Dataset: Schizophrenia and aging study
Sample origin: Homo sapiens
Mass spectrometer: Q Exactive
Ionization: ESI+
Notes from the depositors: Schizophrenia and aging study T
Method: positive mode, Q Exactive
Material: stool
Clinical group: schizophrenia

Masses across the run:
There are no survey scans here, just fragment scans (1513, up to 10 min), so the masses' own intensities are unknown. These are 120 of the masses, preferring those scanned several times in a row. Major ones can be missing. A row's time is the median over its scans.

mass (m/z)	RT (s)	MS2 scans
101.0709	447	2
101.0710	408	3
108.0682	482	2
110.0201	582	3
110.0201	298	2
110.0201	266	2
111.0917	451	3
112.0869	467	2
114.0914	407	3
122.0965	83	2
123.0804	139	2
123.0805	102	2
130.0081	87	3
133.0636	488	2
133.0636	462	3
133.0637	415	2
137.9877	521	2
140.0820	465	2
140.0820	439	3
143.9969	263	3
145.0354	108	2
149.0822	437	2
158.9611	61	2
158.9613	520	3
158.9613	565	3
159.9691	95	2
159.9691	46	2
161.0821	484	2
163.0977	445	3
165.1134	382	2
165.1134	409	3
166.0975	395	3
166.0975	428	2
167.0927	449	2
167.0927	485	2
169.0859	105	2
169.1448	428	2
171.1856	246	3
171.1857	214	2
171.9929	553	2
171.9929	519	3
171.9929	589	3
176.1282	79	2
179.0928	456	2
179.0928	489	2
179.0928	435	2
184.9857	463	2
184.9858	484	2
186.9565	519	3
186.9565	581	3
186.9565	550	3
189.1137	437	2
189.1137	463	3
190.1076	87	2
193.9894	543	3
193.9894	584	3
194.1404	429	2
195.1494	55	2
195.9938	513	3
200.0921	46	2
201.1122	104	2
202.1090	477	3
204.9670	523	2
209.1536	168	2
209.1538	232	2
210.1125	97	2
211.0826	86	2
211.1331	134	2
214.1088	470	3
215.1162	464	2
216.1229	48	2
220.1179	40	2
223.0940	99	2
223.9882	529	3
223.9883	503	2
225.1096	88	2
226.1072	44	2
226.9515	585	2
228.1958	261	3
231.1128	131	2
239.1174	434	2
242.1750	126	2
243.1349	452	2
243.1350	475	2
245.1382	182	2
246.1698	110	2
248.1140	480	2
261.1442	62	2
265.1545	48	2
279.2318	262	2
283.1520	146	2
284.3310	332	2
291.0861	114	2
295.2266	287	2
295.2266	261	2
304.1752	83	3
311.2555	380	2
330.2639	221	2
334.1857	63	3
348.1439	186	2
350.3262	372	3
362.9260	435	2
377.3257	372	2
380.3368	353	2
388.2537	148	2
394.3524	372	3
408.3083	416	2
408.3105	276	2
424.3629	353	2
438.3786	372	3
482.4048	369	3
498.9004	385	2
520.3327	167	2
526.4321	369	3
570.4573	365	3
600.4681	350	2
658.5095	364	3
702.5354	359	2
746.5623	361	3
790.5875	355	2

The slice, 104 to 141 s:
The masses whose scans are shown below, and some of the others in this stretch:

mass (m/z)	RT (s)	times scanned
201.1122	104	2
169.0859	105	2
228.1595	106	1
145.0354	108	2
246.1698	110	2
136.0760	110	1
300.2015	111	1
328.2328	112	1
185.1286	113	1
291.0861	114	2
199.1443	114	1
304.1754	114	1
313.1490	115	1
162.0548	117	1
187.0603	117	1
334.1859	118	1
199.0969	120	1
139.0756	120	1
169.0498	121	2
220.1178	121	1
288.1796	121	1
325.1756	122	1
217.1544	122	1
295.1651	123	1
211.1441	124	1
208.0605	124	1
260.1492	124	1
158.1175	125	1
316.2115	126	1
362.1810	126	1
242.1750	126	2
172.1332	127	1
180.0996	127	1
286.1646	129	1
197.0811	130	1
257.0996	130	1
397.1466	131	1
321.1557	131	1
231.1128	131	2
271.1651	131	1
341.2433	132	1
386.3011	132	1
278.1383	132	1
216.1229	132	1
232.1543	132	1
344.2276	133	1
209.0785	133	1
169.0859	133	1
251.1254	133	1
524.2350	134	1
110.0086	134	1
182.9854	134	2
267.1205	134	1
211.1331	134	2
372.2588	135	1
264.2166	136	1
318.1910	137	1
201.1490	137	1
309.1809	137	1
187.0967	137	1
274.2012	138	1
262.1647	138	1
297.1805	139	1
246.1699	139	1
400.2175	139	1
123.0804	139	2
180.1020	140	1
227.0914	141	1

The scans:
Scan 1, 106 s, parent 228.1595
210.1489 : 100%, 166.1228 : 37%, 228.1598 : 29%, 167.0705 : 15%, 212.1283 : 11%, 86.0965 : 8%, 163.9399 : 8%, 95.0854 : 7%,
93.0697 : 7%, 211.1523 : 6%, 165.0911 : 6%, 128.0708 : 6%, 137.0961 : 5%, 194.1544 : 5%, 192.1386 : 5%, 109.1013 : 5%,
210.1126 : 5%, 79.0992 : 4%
The ion is C12H22NO3+. Confidence 0.99.
Annotated peaks: 86.0965: C5H12N+ | 93.0697: C7H9+ | 95.0854: C7H11+ | 109.1013: C8H13+ | 128.0708: C6H10NO2+ | 137.0961: C9H13O+ (loss of C3H9NO2) | 165.0911: C10H13O2+ | 166.1228: C10H16NO+ (loss of C2H6O2) | 192.1386: C12H18NO+ (loss of 2 H2O) | 210.1489: C12H20NO2+ (loss of H2O) | 212.1283: C11H18NO3+ (loss of CH4) | 228.1598: precursor

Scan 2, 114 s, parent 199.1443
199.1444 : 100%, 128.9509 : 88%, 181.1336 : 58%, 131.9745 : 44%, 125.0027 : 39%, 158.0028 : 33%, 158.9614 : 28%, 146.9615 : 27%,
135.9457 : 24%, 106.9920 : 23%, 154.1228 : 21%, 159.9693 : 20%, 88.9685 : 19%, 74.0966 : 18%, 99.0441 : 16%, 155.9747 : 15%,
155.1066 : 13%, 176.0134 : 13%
Tentative composition C10H19N2O2+. Another ion of the same compound would help confirm this. Much of the strong signal is not assigned to this ion.

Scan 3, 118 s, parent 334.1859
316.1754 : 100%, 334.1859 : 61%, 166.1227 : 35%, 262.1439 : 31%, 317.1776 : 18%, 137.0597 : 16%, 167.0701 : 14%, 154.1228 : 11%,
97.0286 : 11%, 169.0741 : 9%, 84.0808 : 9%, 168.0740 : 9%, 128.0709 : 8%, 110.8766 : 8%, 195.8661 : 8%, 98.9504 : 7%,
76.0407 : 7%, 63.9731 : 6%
Tentative composition C15H28NO7+. Confidence 0.79.
Structure candidates for C15H27NO7 [M+H]+, most likely first: O=C(O)CCCC(=O)N1CCOCCOCCOCCOCC1 (0.11) | CCCCC(C)NC1C(O)C=C(C(=O)O)OC1C(O)C(O)CO (0.04) | not listed (0.85)
Annotated peaks: 84.0808: C5H10N+ | 97.0286: C5H5O2+ | 128.0709: C6H10NO2+ | 137.0597: C8H9O2+ | 154.1228: C9H16NO+ | 166.1227: C10H16NO+ | 167.0701: C9H11O3+ | 262.1439: C15H20NO3+ | 316.1754: C15H26NO6+ (loss of H2O) | 334.1859: precursor

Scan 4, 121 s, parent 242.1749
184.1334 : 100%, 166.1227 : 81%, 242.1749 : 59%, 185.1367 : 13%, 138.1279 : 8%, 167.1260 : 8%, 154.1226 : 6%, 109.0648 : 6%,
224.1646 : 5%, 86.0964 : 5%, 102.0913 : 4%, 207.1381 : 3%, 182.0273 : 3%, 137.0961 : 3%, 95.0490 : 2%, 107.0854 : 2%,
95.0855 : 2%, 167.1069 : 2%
Ion C13H24NO3+, likely [M+H]+ of C13H23NO3; structure open. Confidence 0.95.
Annotated peaks: 86.0964: C5H12N+ | 109.0648: C7H9O+ | 138.1279: C9H16N+ | 154.1226: C9H16NO+ (loss of C4H8O2) | 166.1227: C10H16NO+ (loss of C3H8O2) | 184.1334: C10H18NO2+ (loss of C3H6O) | 224.1646: C13H22NO2+ (loss of H2O) | 242.1749: precursor

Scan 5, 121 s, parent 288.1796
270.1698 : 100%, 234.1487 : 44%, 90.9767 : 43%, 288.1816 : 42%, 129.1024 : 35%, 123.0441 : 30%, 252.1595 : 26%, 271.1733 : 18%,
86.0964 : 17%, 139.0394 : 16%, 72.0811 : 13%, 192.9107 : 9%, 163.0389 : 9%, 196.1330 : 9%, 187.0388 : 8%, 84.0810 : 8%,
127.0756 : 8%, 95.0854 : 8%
Ion C14H26NO5+, likely [M+H]+ of C14H25NO5; structure open. A better scan would help confirm this. Confidence 0.84.
Annotated peaks: 72.0811: C4H10N+ | 84.0810: C5H10N+ | 86.0964: C5H12N+ | 95.0854: C7H11+ | 123.0441: C7H7O2+ | 127.0756: C7H11O2+ | 139.0394: C7H7O3+ | 196.1330: C11H18NO2+ (loss of C3H8O3) | 234.1487: C14H20NO2+ (loss of 3 H2O) | 252.1595: C14H22NO3+ (loss of 2 H2O) | 270.1698: C14H24NO4+ (loss of H2O) | 288.1816: precursor

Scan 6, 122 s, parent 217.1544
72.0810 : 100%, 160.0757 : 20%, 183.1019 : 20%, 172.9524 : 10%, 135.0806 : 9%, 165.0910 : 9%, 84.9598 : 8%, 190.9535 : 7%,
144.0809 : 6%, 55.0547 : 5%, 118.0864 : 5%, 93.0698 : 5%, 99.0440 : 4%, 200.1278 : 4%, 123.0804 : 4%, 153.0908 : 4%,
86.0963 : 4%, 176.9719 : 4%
Ion C10H21N2O3+, likely [M+H]+ of C10H20N2O3; structure open. Confidence 0.81. Likely class: Carboxylic acids and derivatives.
Annotated peaks: 55.0547: C4H7+ | 72.0810: C4H10N+ | 93.0698: C7H9+ | 99.0440: C5H7O2+ | 118.0864: C5H12NO2+ (loss of C5H9NO) | 123.0804: C8H11O+ | 135.0806: C9H11O+ | 200.1278: C10H18NO3+ (loss of NH3)

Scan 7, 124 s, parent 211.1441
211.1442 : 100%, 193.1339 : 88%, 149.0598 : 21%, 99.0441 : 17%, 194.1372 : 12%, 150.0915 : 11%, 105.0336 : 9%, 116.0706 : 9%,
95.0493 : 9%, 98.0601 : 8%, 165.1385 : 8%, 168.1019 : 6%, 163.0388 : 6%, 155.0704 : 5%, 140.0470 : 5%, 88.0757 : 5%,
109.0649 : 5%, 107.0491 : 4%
Ion C11H19N2O2+, likely [M+H]+ of C11H18N2O2; structure open. Confidence 0.73.
Structure candidates for C11H18N2O2 [M+H]+, most likely first: 8-(1H-imidazol-5-yl)octanoic acid, O=C(O)CCCCCCCc1cnc[nH]1 (0.35) | not listed (0.65)
Annotated peaks: 88.0757: C4H10NO+ | 95.0493: C6H7O+ | 98.0601: C5H8NO+ | 99.0441: C5H7O2+ | 105.0336: C7H5O+ | 107.0491: C7H7O+ | 109.0649: C7H9O+ | 116.0706: C5H10NO2+ (loss of C6H9N) | 150.0915: C9H12NO+ (loss of C2H7NO) | 165.1385: C10H17N2+ (loss of CH2O2) | 168.1019: C9H14NO2+ (loss of C2H5N) | 193.1339: C11H17N2O+ (loss of H2O) | 211.1442: precursor

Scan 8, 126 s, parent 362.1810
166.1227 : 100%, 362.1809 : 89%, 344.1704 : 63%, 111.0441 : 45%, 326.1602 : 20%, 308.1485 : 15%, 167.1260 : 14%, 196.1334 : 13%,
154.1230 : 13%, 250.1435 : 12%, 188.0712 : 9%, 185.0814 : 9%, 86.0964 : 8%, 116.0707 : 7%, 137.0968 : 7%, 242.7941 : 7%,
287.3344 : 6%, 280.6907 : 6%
Tentative composition C16H28NO8+. Confidence 0.77.
Annotated peaks: 86.0964: C5H12N+ | 111.0441: C6H7O2+ | 116.0707: C5H10NO2+ | 137.0968: C9H13O+ | 154.1230: C9H16NO+ | 166.1227: C10H16NO+ | 185.0814: C9H13O4+ | 188.0712: C11H10NO2+ | 196.1334: C11H18NO2+ | 250.1435: C14H20NO3+ | 308.1485: C16H22NO5+ (loss of 3 H2O) | 326.1602: C16H24NO6+ (loss of 2 H2O) | 344.1704: C16H26NO7+ (loss of H2O) | 362.1809: precursor

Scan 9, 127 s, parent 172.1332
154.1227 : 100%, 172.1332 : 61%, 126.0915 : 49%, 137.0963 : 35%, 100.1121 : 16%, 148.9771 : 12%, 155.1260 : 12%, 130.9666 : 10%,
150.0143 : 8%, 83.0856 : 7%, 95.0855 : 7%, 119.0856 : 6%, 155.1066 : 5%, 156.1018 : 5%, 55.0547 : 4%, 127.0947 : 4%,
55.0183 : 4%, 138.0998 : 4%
Level 3: C9H17NO2 | [M+H]+ | gabapentin or isomer | NCC1(CC(=O)O)CCCCC1.
Annotated peaks: 55.0183: C3H3O+ | 95.0855: C7H11+ (loss of C2H7NO2) | 119.0856: C9H11+ (loss of 2 H2O + NH3) | 137.0963: C9H13O+ (loss of H2O + NH3) | 154.1227: C9H16NO+ (loss of H2O) | 155.1066: C9H15O2+ (loss of NH3) | 172.1332: precursor

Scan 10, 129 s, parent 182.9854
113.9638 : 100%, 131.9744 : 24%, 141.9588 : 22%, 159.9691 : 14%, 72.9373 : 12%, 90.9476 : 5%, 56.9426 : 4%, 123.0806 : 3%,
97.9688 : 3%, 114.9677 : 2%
Reads as inorganic or metal-containing ion. Confidence 0.80.

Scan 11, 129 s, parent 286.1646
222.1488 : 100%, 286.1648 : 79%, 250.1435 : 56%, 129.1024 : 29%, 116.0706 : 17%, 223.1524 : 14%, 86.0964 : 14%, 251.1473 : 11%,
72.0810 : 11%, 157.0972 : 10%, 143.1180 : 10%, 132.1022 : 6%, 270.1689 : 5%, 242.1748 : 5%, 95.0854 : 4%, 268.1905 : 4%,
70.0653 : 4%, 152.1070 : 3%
The ion is C14H24NO5+. A better scan would help confirm this. Confidence 0.93.
Annotated peaks: 72.0810: C4H10N+ | 86.0964: C5H12N+ | 95.0854: C7H11+ | 116.0706: C5H10NO2+ | 132.1022: C6H14NO2+ | 222.1488: C13H20NO2+ (loss of CH2O2 + H2O) | 242.1748: C13H24NO3+ (loss of CO2) | 250.1435: C14H20NO3+ (loss of 2 H2O) | 286.1648: precursor

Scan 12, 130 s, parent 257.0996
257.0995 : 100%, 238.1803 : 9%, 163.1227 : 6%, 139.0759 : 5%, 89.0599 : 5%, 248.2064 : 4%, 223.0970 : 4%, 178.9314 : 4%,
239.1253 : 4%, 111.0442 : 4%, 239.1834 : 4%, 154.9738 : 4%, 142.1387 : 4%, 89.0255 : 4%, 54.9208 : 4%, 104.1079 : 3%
Tentative composition C10H18NaO6+. Another ion of the same compound would help confirm this.

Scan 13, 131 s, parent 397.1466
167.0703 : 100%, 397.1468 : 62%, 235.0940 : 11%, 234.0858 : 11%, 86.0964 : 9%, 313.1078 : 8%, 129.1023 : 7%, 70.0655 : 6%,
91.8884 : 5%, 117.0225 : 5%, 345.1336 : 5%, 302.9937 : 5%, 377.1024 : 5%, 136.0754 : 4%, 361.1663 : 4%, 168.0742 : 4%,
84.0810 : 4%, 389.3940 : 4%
[M+Na]+ of C17H26O9; a weak lead is Dihydrosyringin, COc1cc(CCCO)cc(OC)c1OC1OC(CO)C(O)C(O)C1O or something close to it. Confidence 0.52.
Structure candidates for C17H26O9 [M+Na]+, most likely first: Dihydrosyringin, COc1cc(CCCO)cc(OC)c1OC1OC(CO)C(O)C(O)C1O (0.43) | not listed (0.57)
Annotated peaks: 167.0703: C9H11O3+ | 234.0858: C11H15NaO4+• | 235.0940: C11H16NaO4+ | 397.1468: precursor

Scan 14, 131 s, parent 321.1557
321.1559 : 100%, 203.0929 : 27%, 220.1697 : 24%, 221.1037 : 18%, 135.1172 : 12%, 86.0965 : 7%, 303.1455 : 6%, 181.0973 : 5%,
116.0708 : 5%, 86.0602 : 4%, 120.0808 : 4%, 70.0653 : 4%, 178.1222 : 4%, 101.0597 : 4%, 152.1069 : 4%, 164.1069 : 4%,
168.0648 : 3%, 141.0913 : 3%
Tentative composition C15H21N4O4+. Confidence 0.57.
Annotated peaks: 70.0653: C4H8N+ | 86.0602: C4H8NO+ | 86.0965: C5H12N+ | 101.0597: C5H9O2+ | 116.0708: C5H10NO2+ | 120.0808: C8H10N+ | 135.1172: C10H15+ | 141.0913: C8H13O2+ | 152.1069: C9H14NO+ | 164.1069: C10H14NO+ | 168.0648: C8H10NO3+ | 178.1222: C11H16NO+ | 181.0973: C9H13N2O2+ | 203.0929: C10H11N4O+ | 221.1037: C10H13N4O2+ | 303.1455: C15H19N4O3+ (loss of H2O) | 321.1559: precursor

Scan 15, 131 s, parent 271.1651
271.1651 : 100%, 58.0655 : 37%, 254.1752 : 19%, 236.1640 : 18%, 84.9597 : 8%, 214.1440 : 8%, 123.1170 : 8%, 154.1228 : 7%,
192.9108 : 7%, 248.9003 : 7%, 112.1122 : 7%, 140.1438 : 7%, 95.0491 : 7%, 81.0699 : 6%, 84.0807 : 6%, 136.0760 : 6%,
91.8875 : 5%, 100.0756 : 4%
Tentative composition C13H23N2O4+. A better scan would help confirm this. Confidence 0.77.
Annotated peaks: 58.0655: C3H8N+ | 81.0699: C6H9+ | 84.0807: C5H10N+ | 95.0491: C6H7O+ | 100.0756: C5H10NO+ | 112.1122: C7H14N+ | 123.1170: C9H15+ | 136.0760: C8H10NO+ | 140.1438: C9H18N+ | 154.1228: C9H16NO+ | 214.1440: C11H20NO3+ (loss of C2H3NO) | 271.1651: precursor

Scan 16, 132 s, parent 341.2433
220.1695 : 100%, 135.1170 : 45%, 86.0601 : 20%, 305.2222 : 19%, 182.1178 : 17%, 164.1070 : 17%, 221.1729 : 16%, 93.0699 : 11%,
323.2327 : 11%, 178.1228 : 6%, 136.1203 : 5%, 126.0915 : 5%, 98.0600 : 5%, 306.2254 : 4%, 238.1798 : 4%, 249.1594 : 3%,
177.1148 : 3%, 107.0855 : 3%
The ion is C18H33N2O4+. Confidence 0.95.
Annotated peaks: 86.0601: C4H8NO+ | 93.0699: C7H9+ | 98.0600: C5H8NO+ | 126.0915: C7H12NO+ | 135.1170: C10H15+ | 164.1070: C10H14NO+ | 178.1228: C11H16NO+ | 182.1178: C10H16NO2+ | 220.1695: C14H22NO+ | 305.2222: C18H29N2O2+ (loss of 2 H2O) | 323.2327: C18H31N2O3+ (loss of H2O)

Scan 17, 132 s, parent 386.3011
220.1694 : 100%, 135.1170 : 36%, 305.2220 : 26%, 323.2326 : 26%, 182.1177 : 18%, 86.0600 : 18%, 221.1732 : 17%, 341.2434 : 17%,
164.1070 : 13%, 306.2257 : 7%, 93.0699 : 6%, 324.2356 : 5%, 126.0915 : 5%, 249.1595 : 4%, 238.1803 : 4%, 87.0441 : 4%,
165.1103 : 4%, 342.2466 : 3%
Losses from the precursor: C2H7N to 341.2434. Small ions: 164.1070 C10H14NO+, 135.1170 C10H15+, 93.0699 C7H9+, 86.0600 C4H8NO+. Formula candidates: C20H40N3O4+ 0.13. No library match.

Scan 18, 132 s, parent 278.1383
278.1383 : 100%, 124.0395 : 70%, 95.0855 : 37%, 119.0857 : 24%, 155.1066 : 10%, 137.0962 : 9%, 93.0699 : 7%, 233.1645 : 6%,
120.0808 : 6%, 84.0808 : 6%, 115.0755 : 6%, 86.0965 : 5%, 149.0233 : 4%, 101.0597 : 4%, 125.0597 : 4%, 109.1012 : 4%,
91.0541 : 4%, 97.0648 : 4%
The ion is C15H20NO4+. Confidence 0.95.
Annotated peaks: 84.0808: C5H10N+ | 86.0965: C5H12N+ | 91.0541: C7H7+ | 93.0699: C7H9+ | 95.0855: C7H11+ | 97.0648: C6H9O+ | 101.0597: C5H9O2+ | 109.1012: C8H13+ | 115.0755: C6H11O2+ | 119.0857: C9H11+ | 120.0808: C8H10N+ | 124.0395: C6H6NO2+ | 125.0597: C7H9O2+ | 137.0962: C9H13O+ | 149.0233: C8H5O3+ | 155.1066: C9H15O2+ | 278.1383: precursor

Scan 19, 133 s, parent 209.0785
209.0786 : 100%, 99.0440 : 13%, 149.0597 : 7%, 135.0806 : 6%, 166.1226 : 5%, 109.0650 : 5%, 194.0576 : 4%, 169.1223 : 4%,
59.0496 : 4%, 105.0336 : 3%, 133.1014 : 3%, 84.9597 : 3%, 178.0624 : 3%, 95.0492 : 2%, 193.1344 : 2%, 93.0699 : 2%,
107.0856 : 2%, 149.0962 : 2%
Small ions: 109.0650 C7H9O+, 107.0856 C8H11+, 99.0440 C5H7O2+, 95.0492 C6H7O+, 93.0699 C7H9+, 59.0496 C3H7O+. No formula scored well. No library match.

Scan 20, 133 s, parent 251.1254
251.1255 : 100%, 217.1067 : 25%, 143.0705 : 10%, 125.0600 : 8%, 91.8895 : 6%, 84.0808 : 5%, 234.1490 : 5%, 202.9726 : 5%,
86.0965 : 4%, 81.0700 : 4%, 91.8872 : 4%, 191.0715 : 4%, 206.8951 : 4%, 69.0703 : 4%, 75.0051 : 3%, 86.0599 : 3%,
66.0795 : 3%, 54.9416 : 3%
Small ions: 143.0705 C7H11O3+, 125.0600 C7H9O2+, 86.0965 C5H12N+, 86.0599 C4H8NO+, 84.0808 C5H10N+, 81.0700 C6H9+, 69.0703 C5H9+. Often a marker: 86.0965 (leucine or isoleucine immonium), 84.0808 (lysine or pipecolate immonium); isomers are possible. No formula scored well. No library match.

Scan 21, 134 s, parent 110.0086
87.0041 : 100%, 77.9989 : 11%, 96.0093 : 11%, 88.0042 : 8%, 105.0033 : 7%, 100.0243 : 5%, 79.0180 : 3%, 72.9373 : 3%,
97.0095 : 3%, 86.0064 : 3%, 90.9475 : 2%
Probably not a sample metabolite as such: magnesium adduct ion, MgC3H4NO2+. Confidence 0.94.

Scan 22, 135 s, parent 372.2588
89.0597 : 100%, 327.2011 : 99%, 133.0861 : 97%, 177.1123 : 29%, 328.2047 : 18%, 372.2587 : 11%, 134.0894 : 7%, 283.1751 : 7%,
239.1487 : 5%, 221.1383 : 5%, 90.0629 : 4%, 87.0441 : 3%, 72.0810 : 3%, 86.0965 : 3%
Ion C16H38NO8+, likely [M+NH4]+ of C16H34O8; structure open. Confidence 0.87. Likely class: Organooxygen compounds.
Annotated peaks: 89.0597: C4H9O2+ | 133.0861: C6H13O3+ | 177.1123: C8H17O4+ | 239.1487: C10H23O6+ | 283.1751: C12H27O7+ (loss of C4H11NO) | 327.2011: C14H31O8+ (loss of C2H7N) | 372.2587: precursor

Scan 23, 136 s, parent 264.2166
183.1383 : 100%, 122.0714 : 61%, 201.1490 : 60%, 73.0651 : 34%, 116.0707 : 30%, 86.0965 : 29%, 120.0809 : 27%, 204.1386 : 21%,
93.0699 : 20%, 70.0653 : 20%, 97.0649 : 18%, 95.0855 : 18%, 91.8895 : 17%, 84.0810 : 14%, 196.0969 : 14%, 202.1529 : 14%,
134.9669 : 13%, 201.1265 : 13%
Ion C13H30NO4+, likely [M+H]+ of C13H29NO4; structure open. A better scan would help confirm this. Confidence 0.71.
Annotated peaks: 70.0653: C4H8N+ | 73.0651: C4H9O+ | 84.0810: C5H10N+ | 86.0965: C5H12N+ | 93.0699: C7H9+ | 95.0855: C7H11+ | 97.0649: C6H9O+ | 116.0707: C5H10NO2+ | 120.0809: C8H10N+ | 183.1383: C11H19O2+ | 201.1490: C11H21O3+

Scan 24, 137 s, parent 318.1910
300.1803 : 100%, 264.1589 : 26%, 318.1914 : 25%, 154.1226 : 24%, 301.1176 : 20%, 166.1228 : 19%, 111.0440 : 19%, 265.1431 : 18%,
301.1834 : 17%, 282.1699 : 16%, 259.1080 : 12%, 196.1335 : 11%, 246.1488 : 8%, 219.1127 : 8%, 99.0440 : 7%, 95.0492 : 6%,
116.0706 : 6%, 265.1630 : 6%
Ion C15H28NO6+, likely [M+H]+ of C15H27NO6; structure open. Confidence 0.91.
Annotated peaks: 95.0492: C6H7O+ | 99.0440: C5H7O2+ | 111.0440: C6H7O2+ | 116.0706: C5H10NO2+ | 154.1226: C9H16NO+ | 166.1228: C10H16NO+ | 196.1335: C11H18NO2+ | 246.1488: C15H20NO2+ | 264.1589: C15H22NO3+ (loss of 3 H2O) | 265.1431: C15H21O4+ (loss of 2 H2O + NH3) | 282.1699: C15H24NO4+ (loss of 2 H2O) | 300.1803: C15H26NO5+ (loss of H2O) | 318.1914: precursor

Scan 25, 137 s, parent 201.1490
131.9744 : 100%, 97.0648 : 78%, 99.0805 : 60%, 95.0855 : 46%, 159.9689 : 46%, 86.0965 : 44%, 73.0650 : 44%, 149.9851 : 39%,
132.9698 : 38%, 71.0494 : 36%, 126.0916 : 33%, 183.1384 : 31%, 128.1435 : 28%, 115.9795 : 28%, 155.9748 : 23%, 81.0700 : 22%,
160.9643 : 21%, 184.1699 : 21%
Losses from the precursor: H2O to 183.1384. Small ions: 128.1435 C8H18N+, 126.0916 C7H12NO+, 99.0805 C6H11O+, 97.0648 C6H9O+, 95.0855 C7H11+, 81.0700 C6H9+, 73.0650 C4H9O+, 71.0494 C4H7O+. No formula scored well. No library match.

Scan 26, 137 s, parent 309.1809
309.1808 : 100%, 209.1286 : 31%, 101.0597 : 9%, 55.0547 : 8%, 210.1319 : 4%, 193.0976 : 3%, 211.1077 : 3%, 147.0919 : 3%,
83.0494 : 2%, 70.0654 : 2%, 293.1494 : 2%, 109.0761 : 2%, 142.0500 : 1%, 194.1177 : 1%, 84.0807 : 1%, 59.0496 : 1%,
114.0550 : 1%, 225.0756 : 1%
Ion C16H25N2O4+, likely [M+H]+ of C16H24N2O4; structure open. A better scan would help confirm this. Confidence 0.74.
Annotated peaks: 55.0547: C4H7+ | 70.0654: C4H8N+ | 83.0494: C5H7O+ | 101.0597: C5H9O2+ | 109.0761: C6H9N2+ | 147.0919: C9H11N2+ | 193.0976: C10H13N2O2+ | 209.1286: C11H17N2O2+ | 211.1077: C10H15N2O3+ (loss of C6H10O) | 293.1494: C15H21N2O4+ (loss of CH4) | 309.1808: precursor

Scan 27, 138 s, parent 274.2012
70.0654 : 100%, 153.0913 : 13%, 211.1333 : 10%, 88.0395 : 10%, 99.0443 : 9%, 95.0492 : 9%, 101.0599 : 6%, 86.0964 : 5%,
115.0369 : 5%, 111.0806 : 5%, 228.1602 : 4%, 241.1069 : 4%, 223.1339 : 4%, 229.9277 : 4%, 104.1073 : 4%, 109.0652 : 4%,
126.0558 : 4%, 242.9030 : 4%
Tentative composition C14H28NO4+. Confidence 0.63.
Annotated peaks: 70.0654: C4H8N+ | 86.0964: C5H12N+ | 88.0395: C3H6NO2+ | 95.0492: C6H7O+ | 99.0443: C5H7O2+ | 101.0599: C5H9O2+ | 104.1073: C5H14NO+ | 111.0806: C7H11O+ | 211.1333: C12H19O3+ | 228.1602: C12H22NO3+ (loss of C2H6O)

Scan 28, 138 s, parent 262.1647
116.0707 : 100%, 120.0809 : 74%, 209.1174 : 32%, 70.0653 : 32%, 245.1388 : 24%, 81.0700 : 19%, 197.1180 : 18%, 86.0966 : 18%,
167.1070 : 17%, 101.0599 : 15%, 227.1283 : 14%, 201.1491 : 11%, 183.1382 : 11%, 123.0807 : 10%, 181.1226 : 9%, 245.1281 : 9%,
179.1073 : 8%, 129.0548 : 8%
Tentative composition C12H24NO5+. Confidence 0.59.
Annotated peaks: 70.0653: C4H8N+ | 81.0700: C6H9+ | 86.0966: C5H12N+ | 101.0599: C5H9O2+ | 116.0707: C5H10NO2+ | 120.0809: C8H10N+ | 123.0807: C8H11O+ | 129.0548: C6H9O3+ | 167.1070: C10H15O2+ | 179.1073: C11H15O2+ | 181.1226: C11H17O2+ | 183.1382: C11H19O2+ (loss of CH5NO3) | 197.1180: C11H17O3+ | 201.1491: C11H21O3+ (loss of CH3NO2) | 209.1174: C12H17O3+ (loss of 2 H2O + NH3) | 227.1283: C12H19O4+ (loss of H2O + NH3) | 245.1388: C12H21O5+ (loss of NH3)

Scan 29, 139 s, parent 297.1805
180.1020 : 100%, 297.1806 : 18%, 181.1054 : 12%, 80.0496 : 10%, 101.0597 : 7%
Tentative composition C15H25N2O4+. Another ion of the same compound would help confirm this. Confidence 0.74.
Annotated peaks: 80.0496: C5H6N+ | 101.0597: C5H9O2+ | 180.1020: C10H14NO2+ | 297.1806: precursor

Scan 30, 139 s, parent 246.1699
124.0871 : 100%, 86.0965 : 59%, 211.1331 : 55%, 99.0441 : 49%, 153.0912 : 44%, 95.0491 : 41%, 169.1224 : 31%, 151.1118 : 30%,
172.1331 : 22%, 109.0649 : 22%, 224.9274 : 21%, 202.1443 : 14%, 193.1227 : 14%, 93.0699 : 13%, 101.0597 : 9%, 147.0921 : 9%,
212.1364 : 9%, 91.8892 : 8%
The ion is C12H24NO4+. Confidence 1.00.
Annotated peaks: 93.0699: C7H9+ | 95.0491: C6H7O+ | 99.0441: C5H7O2+ | 101.0597: C5H9O2+ | 109.0649: C7H9O+ | 151.1118: C10H15O+ | 153.0912: C9H13O2+ | 169.1224: C10H17O2+ (loss of C2H7NO2) | 172.1331: C9H18NO2+ (loss of C3H6O2) | 193.1227: C12H17O2+ (loss of 2 H2O + NH3) | 202.1443: C10H20NO3+ (loss of C2H4O) | 211.1331: C12H19O3+ (loss of H2O + NH3)

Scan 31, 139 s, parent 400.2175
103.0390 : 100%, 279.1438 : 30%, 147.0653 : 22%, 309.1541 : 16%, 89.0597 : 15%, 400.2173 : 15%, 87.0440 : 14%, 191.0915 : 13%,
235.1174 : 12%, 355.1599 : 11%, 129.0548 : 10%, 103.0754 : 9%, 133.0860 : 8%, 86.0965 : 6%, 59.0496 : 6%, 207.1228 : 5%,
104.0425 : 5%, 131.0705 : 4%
Ion C16H34NO10+, likely [M+NH4]+ of C16H30O10; structure open. Confidence 0.90. Likely class: Carboxylic acids and derivatives.
Structure candidates for C16H30O10 [M+NH4]+, most likely first: COC(=O)CCOCCOCCOCCOCCOCCOCC(=O)O (0.14) | CCOC(=O)COCCOCCOCCOCCOCCOCC(=O)O (in silico) (0.11) | not listed (0.75)
Annotated peaks: 59.0496: C3H7O+ | 87.0440: C4H7O2+ | 89.0597: C4H9O2+ | 103.0390: C4H7O3+ | 103.0754: C5H11O2+ | 129.0548: C6H9O3+ | 133.0860: C6H13O3+ | 147.0653: C6H11O4+ | 191.0915: C8H15O5+ | 207.1228: C9H19O5+ | 235.1174: C10H19O6+ | 279.1438: C12H23O7+ | 309.1541: C13H25O8+ (loss of C3H9NO2) | 355.1599: C14H27O10+ (loss of C2H7N) | 400.2173: precursor

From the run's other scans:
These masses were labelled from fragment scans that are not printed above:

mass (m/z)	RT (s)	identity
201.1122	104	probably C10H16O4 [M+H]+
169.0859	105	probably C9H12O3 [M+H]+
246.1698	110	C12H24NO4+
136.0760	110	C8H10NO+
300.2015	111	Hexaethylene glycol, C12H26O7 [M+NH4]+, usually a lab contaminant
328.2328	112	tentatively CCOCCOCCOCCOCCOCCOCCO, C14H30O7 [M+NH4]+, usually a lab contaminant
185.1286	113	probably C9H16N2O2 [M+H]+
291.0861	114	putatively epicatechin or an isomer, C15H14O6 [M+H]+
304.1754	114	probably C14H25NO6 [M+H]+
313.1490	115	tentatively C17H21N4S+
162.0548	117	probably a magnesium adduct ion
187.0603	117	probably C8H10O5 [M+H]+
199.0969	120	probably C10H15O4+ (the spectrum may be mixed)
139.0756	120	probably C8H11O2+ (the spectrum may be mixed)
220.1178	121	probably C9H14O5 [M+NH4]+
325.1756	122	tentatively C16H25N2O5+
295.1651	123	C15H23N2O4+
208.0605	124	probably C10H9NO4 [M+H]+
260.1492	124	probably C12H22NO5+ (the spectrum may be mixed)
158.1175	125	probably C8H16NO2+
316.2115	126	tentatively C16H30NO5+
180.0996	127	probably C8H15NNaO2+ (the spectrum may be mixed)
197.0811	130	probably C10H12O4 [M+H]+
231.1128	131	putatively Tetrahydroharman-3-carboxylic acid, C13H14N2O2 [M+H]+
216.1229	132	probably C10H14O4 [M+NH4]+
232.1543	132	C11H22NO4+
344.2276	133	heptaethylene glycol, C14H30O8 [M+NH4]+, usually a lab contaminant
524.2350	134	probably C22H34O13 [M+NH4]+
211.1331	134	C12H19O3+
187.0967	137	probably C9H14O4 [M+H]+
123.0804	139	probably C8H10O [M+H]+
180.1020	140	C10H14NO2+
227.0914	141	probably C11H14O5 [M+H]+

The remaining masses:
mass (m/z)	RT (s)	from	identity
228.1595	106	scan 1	C12H22NO3+
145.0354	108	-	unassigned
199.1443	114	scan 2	tentatively C10H19N2O2+ (the spectrum may be mixed)
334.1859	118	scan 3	tentatively C15H28NO7+
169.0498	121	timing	probably [M+H-H2O]+ of the molecule that gives 187.0603 (C8H10O5)
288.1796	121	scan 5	probably C14H25NO5 [M+H]+
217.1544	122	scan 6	probably C10H20N2O3 [M+H]+
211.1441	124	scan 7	probably C11H18N2O2 [M+H]+
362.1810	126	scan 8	tentatively C16H28NO8+
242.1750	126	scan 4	probably C13H23NO3 [M+H]+
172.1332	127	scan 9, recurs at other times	tentatively gabapentin or an isomer, C9H17NO2 [M+H]+ (perhaps background, or a peak's tail)
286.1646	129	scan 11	probably C14H24NO5+
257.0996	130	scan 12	tentatively C10H18NaO6+
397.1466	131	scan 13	tentatively Dihydrosyringin or an isomer, C17H26O9 [M+Na]+
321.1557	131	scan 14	tentatively C15H21N4O4+
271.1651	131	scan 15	tentatively C13H23N2O4+
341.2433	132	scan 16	C18H33N2O4+
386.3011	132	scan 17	unassigned
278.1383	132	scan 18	C15H20NO4+
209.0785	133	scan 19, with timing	probably [M+Na]+ of the molecule that gives 187.0967 (C9H14O4)
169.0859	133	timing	probably [M+H-H2O]+ of the molecule that gives 187.0967 (C9H14O4)
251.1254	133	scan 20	unassigned
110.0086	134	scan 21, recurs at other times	probably a magnesium adduct ion (perhaps background, or a peak's tail)
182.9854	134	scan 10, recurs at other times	probably an inorganic or metal-containing ion (perhaps background, or a peak's tail)
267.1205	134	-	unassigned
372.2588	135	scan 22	probably C16H34O8 [M+NH4]+, in a PEG-type series, so probably a contaminant
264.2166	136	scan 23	probably C13H29NO4 [M+H]+
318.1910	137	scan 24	probably C15H27NO6 [M+H]+
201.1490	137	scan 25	unassigned
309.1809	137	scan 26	probably C16H24N2O4 [M+H]+
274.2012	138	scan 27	tentatively C14H28NO4+
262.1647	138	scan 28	tentatively C12H24NO5+
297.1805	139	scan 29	tentatively C15H25N2O4+
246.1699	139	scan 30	C12H24NO4+
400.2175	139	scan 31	probably C16H30O10 [M+NH4]+

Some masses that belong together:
- At 117 s, 2 masses probably come from one molecule, C8H10O5: 187.0603 [M+H]+ and 169.0498 [M+H-H2O]+.
- At 137 s, 3 masses probably come from one molecule, C9H14O4: 187.0967 [M+H]+, 209.0785 [M+Na]+ and 169.0859 [M+H-H2O]+.